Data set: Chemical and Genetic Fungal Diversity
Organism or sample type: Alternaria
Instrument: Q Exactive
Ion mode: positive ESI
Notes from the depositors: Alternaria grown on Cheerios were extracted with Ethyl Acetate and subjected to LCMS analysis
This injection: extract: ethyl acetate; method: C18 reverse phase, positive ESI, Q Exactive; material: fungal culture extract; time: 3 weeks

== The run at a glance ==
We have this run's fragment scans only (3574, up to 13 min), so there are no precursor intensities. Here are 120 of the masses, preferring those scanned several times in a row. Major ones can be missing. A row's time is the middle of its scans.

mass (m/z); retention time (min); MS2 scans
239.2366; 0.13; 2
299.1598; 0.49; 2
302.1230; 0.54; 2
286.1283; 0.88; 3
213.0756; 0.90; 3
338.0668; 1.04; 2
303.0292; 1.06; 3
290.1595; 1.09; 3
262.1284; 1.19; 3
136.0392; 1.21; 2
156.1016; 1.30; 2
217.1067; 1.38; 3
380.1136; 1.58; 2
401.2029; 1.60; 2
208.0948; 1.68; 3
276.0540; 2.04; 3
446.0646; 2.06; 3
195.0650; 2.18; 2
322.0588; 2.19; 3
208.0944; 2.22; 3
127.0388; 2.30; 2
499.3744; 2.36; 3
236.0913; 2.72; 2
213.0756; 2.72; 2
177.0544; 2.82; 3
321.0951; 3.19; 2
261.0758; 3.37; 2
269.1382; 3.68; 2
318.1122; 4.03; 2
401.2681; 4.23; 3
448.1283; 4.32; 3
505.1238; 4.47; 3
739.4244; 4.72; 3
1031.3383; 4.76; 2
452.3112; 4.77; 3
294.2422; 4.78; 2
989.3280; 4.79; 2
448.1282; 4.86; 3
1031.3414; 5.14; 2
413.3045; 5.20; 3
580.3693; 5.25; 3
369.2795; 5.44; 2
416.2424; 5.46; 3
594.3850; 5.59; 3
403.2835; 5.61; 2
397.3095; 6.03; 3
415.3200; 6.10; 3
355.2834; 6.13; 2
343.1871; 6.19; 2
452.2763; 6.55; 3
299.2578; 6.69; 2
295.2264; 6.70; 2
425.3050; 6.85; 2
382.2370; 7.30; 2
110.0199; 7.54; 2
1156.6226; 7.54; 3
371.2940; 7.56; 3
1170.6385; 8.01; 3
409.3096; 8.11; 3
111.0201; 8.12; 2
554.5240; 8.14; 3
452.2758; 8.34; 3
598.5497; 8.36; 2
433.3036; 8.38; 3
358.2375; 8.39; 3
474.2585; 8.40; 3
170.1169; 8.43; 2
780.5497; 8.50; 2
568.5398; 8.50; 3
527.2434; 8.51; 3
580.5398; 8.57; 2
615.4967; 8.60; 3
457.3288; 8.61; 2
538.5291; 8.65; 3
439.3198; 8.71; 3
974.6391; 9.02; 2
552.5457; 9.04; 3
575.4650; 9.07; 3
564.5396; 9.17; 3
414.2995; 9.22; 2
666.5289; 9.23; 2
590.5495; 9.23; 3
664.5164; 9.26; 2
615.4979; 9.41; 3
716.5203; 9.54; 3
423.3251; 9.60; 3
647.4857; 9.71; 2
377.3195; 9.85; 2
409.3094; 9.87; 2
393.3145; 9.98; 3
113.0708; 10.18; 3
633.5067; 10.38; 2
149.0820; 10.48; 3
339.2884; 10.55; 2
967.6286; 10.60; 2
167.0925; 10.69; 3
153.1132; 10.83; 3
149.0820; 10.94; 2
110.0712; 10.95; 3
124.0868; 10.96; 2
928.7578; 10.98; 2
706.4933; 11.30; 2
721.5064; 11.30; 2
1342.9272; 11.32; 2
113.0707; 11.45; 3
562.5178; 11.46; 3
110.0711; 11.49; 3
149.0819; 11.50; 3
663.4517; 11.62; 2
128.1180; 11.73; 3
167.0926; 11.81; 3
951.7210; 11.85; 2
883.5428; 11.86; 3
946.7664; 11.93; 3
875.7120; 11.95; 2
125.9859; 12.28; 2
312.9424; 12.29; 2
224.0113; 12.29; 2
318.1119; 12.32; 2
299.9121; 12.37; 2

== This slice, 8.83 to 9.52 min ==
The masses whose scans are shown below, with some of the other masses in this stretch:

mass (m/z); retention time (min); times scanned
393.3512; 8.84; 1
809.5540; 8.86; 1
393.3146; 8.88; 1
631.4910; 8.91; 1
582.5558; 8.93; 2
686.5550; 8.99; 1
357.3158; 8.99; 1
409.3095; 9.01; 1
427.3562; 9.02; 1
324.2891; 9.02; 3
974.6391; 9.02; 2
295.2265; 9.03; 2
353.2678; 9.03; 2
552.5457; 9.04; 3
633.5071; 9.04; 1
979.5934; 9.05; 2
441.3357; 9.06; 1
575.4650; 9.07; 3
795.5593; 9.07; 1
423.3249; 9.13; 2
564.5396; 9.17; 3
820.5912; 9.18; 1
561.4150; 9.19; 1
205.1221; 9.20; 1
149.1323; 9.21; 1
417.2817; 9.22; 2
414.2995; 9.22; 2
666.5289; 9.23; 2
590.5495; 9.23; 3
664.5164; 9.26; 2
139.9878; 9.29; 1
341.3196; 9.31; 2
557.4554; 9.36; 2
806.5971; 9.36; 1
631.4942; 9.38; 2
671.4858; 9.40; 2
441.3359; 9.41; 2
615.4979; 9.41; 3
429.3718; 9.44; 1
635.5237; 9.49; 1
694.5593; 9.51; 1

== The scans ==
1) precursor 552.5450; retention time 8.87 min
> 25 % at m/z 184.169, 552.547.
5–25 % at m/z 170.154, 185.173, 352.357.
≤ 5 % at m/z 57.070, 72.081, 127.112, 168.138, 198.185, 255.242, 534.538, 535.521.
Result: Ion C34H70N3O2+, likely [M+H]+ of C34H69N3O2; structure open.
Peaks:
m/z 127.112 C8H15O+
m/z 170.154 C10H20NO+
m/z 184.169 C11H22NO+
m/z 352.357 C23H46NO+
m/z 552.547 C34H70N3O2+ precursor

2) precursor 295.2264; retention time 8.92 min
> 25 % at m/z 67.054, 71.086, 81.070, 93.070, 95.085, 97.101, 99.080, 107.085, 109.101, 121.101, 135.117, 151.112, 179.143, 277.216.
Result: Ion formula C18H31O3+; adduct and structure open. Possibly formed in the source.
Peaks:
m/z 67.054 C5H7+
m/z 71.086 C5H11+
m/z 81.070 C6H9+
m/z 93.070 C7H9+
m/z 95.085 C7H11+
m/z 97.101 C7H13+
m/z 99.080 C6H11O+
m/z 107.085 C8H11+
m/z 109.101 C8H13+
m/z 135.117 C10H15+
m/z 151.112 C10H15O+
m/z 179.143 C12H19O+
m/z 277.216 C18H29O2+ (loss of H2O)

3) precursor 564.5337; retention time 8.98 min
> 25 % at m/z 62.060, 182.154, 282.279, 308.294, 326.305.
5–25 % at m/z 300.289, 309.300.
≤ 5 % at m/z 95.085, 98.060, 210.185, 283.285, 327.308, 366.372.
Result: Ion C36H70NO3+, likely [M+H]+ of C36H69NO3; structure open.
Candidates for C36H69NO3 [M+H]+, with the chance of each:
N-hexadecanoyl-N-(2-hydroxyethyl)octadec-9-enamide, CCCCCCCCC=CCCCCCCCC(=O)N(CCO)C(=O)CCCCCCCCCCCCCCC (0.19)
CCCCCCCCC=CCCCCCCCC(=O)NCCOC(=O)CCCCCCCCCCCCCCC (in silico) (0.10)
CCCCCCCCC=CCCCCCCCC(=O)OCCNC(=O)CCCCCCCCCCCCCCC (in silico) (0.07)
other (0.64)
Peaks:
m/z 62.060 C2H8NO+
m/z 182.154 C11H20NO+
m/z 282.279 C18H36NO+
m/z 300.289 C18H38NO2+
m/z 308.294 C20H38NO+
m/z 326.305 C20H40NO2+

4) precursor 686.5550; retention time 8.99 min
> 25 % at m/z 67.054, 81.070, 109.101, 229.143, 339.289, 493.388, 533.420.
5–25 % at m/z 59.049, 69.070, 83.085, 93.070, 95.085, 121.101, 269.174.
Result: Tentative composition C39H76NO8+.
Peaks:
m/z 59.049 C3H7O+
m/z 67.054 C5H7+
m/z 69.070 C5H9+
m/z 81.070 C6H9+
m/z 83.085 C6H11+
m/z 93.070 C7H9+
m/z 95.085 C7H11+
m/z 109.101 C8H13+
m/z 229.143 C12H21O4+
m/z 269.174 C15H25O4+
m/z 339.289 C21H39O3+

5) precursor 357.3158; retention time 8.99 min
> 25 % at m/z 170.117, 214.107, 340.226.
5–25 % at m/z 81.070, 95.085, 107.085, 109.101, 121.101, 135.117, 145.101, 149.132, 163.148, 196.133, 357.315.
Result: Tentative composition C25H41O+. This scan alone may not settle the call. Some main peaks are unassigned, so the spectrum may be mixed.

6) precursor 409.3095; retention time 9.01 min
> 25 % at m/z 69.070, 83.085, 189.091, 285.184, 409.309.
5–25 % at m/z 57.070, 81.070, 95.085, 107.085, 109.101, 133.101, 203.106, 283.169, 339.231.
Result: Ion C28H41O2+, likely [M+H]+ of C28H40O2; structure open. Class: Steroids and steroid derivatives.
Candidates for C28H40O2 [M+H]+, with the chance of each:
ganodesterone, CC(C)C(C)C=CC(C)C1CCC2C3=CC(=O)C4=CC(=O)CCC4(C)C3CCC21C (0.14)
CC(C)C(C)C=CC(C)C1CCC2C3=C(CCC21C)C1(C)CCC(=O)CC1=CC3=O (in silico) (0.10)
other (0.76)
Peaks:
m/z 57.070 C4H9+
m/z 69.070 C5H9+
m/z 81.070 C6H9+
m/z 83.085 C6H11+
m/z 95.085 C7H11+
m/z 107.085 C8H11+
m/z 109.101 C8H13+
m/z 133.101 C10H13+
m/z 189.091 C12H13O2+
m/z 203.106 C13H15O2+
m/z 283.169 C19H23O2+
m/z 285.184 C19H25O2+
m/z 339.231 C23H31O2+ (loss of C5H10)
m/z 409.309 C28H41O2+ precursor

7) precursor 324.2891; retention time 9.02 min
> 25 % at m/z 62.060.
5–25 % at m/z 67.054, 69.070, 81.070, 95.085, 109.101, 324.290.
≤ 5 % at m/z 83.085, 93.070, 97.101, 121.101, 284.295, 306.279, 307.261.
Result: [M+H]+ of NAE 18:2, C20H37NO2.
Peaks:
m/z 62.060 C2H8NO+
m/z 67.054 C5H7+
m/z 69.070 C5H9+
m/z 81.070 C6H9+
m/z 83.085 C6H11+
m/z 95.085 C7H11+
m/z 97.101 C7H13+
m/z 109.101 C8H13+
m/z 306.279 C20H36NO+ (loss of H2O)
m/z 324.290 C20H38NO2+ precursor

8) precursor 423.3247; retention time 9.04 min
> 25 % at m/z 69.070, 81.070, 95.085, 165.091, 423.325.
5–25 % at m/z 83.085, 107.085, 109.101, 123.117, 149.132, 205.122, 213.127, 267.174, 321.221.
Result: Ion formula C29H43O2+; adduct and structure open.
Peaks:
m/z 69.070 C5H9+
m/z 81.070 C6H9+
m/z 83.085 C6H11+
m/z 95.085 C7H11+
m/z 107.085 C8H11+
m/z 109.101 C8H13+
m/z 123.117 C9H15+
m/z 149.132 C11H17+
m/z 165.091 C10H13O2+
m/z 205.122 C13H17O2+
m/z 213.127 C15H17O+
m/z 267.174 C19H23O+
m/z 321.221 C23H29O+
m/z 423.325 C29H43O2+ precursor

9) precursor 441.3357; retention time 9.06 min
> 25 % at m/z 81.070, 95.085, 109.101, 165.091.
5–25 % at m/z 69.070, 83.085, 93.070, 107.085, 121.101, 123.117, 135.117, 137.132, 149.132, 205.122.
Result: Ion C29H45O3+, likely [M+H]+ of C29H44O3; structure open.
Candidates for C29H44O3 [M+H]+, with the chance of each:
Vatiquinone, CC(C)=CCCC(C)=CCCC(C)=CCCC(C)(O)CCC1=C(C)C(=O)C(C)=C(C)C1=O (0.41)
13'-hydroxy-alpha-tocotrienol, CC(=CCCC(C)=CCCC(C)=CCCC1(C)CCc2c(C)c(O)c(C)c(C)c2O1)CO (0.13)
CC(C)=CCCC(C)=CCCC(C)=CCCC1(C)CCc2c(CO)c(O)c(C)c(C)c2O1 (0.06)
other (0.40)
Peaks:
m/z 69.070 C5H9+
m/z 81.070 C6H9+
m/z 83.085 C6H11+
m/z 93.070 C7H9+
m/z 95.085 C7H11+
m/z 107.085 C8H11+
m/z 109.101 C8H13+
m/z 123.117 C9H15+
m/z 135.117 C10H15+
m/z 137.132 C10H17+
m/z 149.132 C11H17+
m/z 165.091 C10H13O2+
m/z 205.122 C13H17O2+

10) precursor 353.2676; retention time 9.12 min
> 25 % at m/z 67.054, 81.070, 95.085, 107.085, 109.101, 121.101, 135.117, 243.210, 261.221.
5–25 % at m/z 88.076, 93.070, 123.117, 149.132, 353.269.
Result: Ion formula C21H37O4+; adduct and structure open.
Peaks:
m/z 67.054 C5H7+
m/z 81.070 C6H9+
m/z 93.070 C7H9+
m/z 95.085 C7H11+
m/z 107.085 C8H11+
m/z 109.101 C8H13+
m/z 123.117 C9H15+
m/z 135.117 C10H15+
m/z 149.132 C11H17+
m/z 243.210 C18H27+
m/z 261.221 C18H29O+ (loss of C3H8O3)
m/z 353.269 C21H37O4+ precursor

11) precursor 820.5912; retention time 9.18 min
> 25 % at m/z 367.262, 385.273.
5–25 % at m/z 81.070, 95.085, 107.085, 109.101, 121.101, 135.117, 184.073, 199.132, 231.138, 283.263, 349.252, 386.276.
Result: Ion C47H82NO10+, likely [M+NH4]+ of C47H78O10; structure open.
Peaks:
m/z 81.070 C6H9+
m/z 95.085 C7H11+
m/z 107.085 C8H11+
m/z 109.101 C8H13+
m/z 135.117 C10H15+
m/z 199.132 C11H19O3+
m/z 231.138 C15H19O2+
m/z 283.263 C18H35O2+
m/z 349.252 C25H33O+
m/z 367.262 C25H35O2+
m/z 385.273 C25H37O3+

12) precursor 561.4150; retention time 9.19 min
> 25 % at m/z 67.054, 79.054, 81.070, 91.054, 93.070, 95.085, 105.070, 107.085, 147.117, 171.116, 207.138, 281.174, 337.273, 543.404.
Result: Ion formula C34H57O6+; adduct and structure open.
Peaks:
m/z 67.054 C5H7+
m/z 79.054 C6H7+
m/z 81.070 C6H9+
m/z 91.054 C7H7+
m/z 93.070 C7H9+
m/z 95.085 C7H11+
m/z 105.070 C8H9+
m/z 107.085 C8H11+
m/z 147.117 C11H15+
m/z 171.116 C13H15+
m/z 207.138 C13H19O2+
m/z 281.174 C16H25O4+
m/z 337.273 C21H37O3+
m/z 543.404 C34H55O5+ (loss of H2O)

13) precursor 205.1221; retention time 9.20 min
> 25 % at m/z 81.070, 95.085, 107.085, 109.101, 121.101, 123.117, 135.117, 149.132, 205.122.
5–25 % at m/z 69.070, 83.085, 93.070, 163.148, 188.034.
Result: Ion formula C13H17O2+; adduct and structure open.
Peaks:
m/z 69.070 C5H9+
m/z 81.070 C6H9+
m/z 83.085 C6H11+
m/z 93.070 C7H9+
m/z 95.085 C7H11+
m/z 107.085 C8H11+ (loss of C5H6O2)
m/z 109.101 C8H13+ (loss of C5H4O2)
m/z 123.117 C9H15+ (loss of C4H2O2)
m/z 135.117 C10H15+ (loss of C3H2O2)
m/z 149.132 C11H17+ (loss of C2O2)
m/z 205.122 C13H17O2+ precursor

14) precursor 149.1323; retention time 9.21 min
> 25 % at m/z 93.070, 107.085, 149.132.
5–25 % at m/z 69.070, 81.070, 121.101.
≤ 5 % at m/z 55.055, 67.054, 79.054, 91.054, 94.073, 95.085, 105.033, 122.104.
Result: Ion formula C11H17+; adduct and structure open.
Peaks:
m/z 55.055 C4H7+ (loss of C7H10)
m/z 67.054 C5H7+ (loss of C6H10)
m/z 69.070 C5H9+ (loss of C6H8)
m/z 79.054 C6H7+ (loss of C5H10)
m/z 81.070 C6H9+ (loss of C5H8)
m/z 91.054 C7H7+ (loss of C4H10)
m/z 93.070 C7H9+ (loss of C4H8)
m/z 95.085 C7H11+ (loss of C4H6)
m/z 107.085 C8H11+ (loss of C3H6)
m/z 149.132 C11H17+ precursor

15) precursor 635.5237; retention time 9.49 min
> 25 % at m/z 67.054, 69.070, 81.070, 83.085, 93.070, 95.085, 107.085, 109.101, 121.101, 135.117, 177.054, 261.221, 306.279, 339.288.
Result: Tentative composition C39H71O6+.
Peaks:
m/z 67.054 C5H7+
m/z 69.070 C5H9+
m/z 81.070 C6H9+
m/z 83.085 C6H11+
m/z 93.070 C7H9+
m/z 95.085 C7H11+
m/z 107.085 C8H11+
m/z 109.101 C8H13+
m/z 135.117 C10H15+
m/z 177.054 C10H9O3+
m/z 261.221 C18H29O+
m/z 339.288 C21H39O3+

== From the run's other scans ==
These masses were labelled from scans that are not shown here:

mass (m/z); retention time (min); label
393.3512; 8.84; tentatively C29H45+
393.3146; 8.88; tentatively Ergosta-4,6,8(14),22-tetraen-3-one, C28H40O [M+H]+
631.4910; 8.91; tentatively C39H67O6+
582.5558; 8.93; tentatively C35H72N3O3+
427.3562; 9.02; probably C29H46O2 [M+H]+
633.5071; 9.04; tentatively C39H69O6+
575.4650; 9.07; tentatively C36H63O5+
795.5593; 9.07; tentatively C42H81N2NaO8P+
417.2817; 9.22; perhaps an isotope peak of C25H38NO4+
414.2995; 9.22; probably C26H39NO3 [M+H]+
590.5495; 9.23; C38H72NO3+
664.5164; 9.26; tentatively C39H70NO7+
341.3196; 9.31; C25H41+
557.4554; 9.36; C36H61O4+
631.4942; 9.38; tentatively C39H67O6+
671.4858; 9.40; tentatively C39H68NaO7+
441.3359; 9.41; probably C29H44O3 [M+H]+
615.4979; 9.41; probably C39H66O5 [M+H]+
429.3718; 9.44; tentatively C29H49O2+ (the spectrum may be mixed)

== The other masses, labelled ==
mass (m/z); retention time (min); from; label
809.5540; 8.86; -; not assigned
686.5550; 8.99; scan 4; tentatively C39H76NO8+
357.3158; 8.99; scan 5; tentatively C25H41O+ (the spectrum may be mixed)
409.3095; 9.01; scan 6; probably C28H40O2 [M+H]+
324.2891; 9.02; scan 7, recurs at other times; NAE 18:2, C20H37NO2 [M+H]+ (perhaps background, or a peak's tail)
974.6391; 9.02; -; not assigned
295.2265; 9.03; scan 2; C18H31O3+
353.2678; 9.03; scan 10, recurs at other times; C21H37O4+ (perhaps background, or a peak's tail)
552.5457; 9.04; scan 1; probably C34H69N3O2 [M+H]+
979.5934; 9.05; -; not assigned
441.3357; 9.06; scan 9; probably C29H44O3 [M+H]+
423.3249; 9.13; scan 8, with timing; probably [M+H-H2O]+ of the molecule that gives 441.3357 (C29H44O3)
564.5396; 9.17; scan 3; probably C36H69NO3 [M+H]+
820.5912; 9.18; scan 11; probably C47H78O10 [M+NH4]+
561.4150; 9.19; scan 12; C34H57O6+
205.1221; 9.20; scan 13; C13H17O2+
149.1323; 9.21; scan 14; C11H17+
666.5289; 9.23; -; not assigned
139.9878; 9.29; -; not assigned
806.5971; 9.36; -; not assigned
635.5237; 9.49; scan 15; tentatively C39H71O6+
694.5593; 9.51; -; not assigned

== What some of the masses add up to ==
- At 9.06 min, 2 masses probably come from one molecule, C29H44O3: 441.3357 [M+H]+ and 423.3249 [M+H-H2O]+.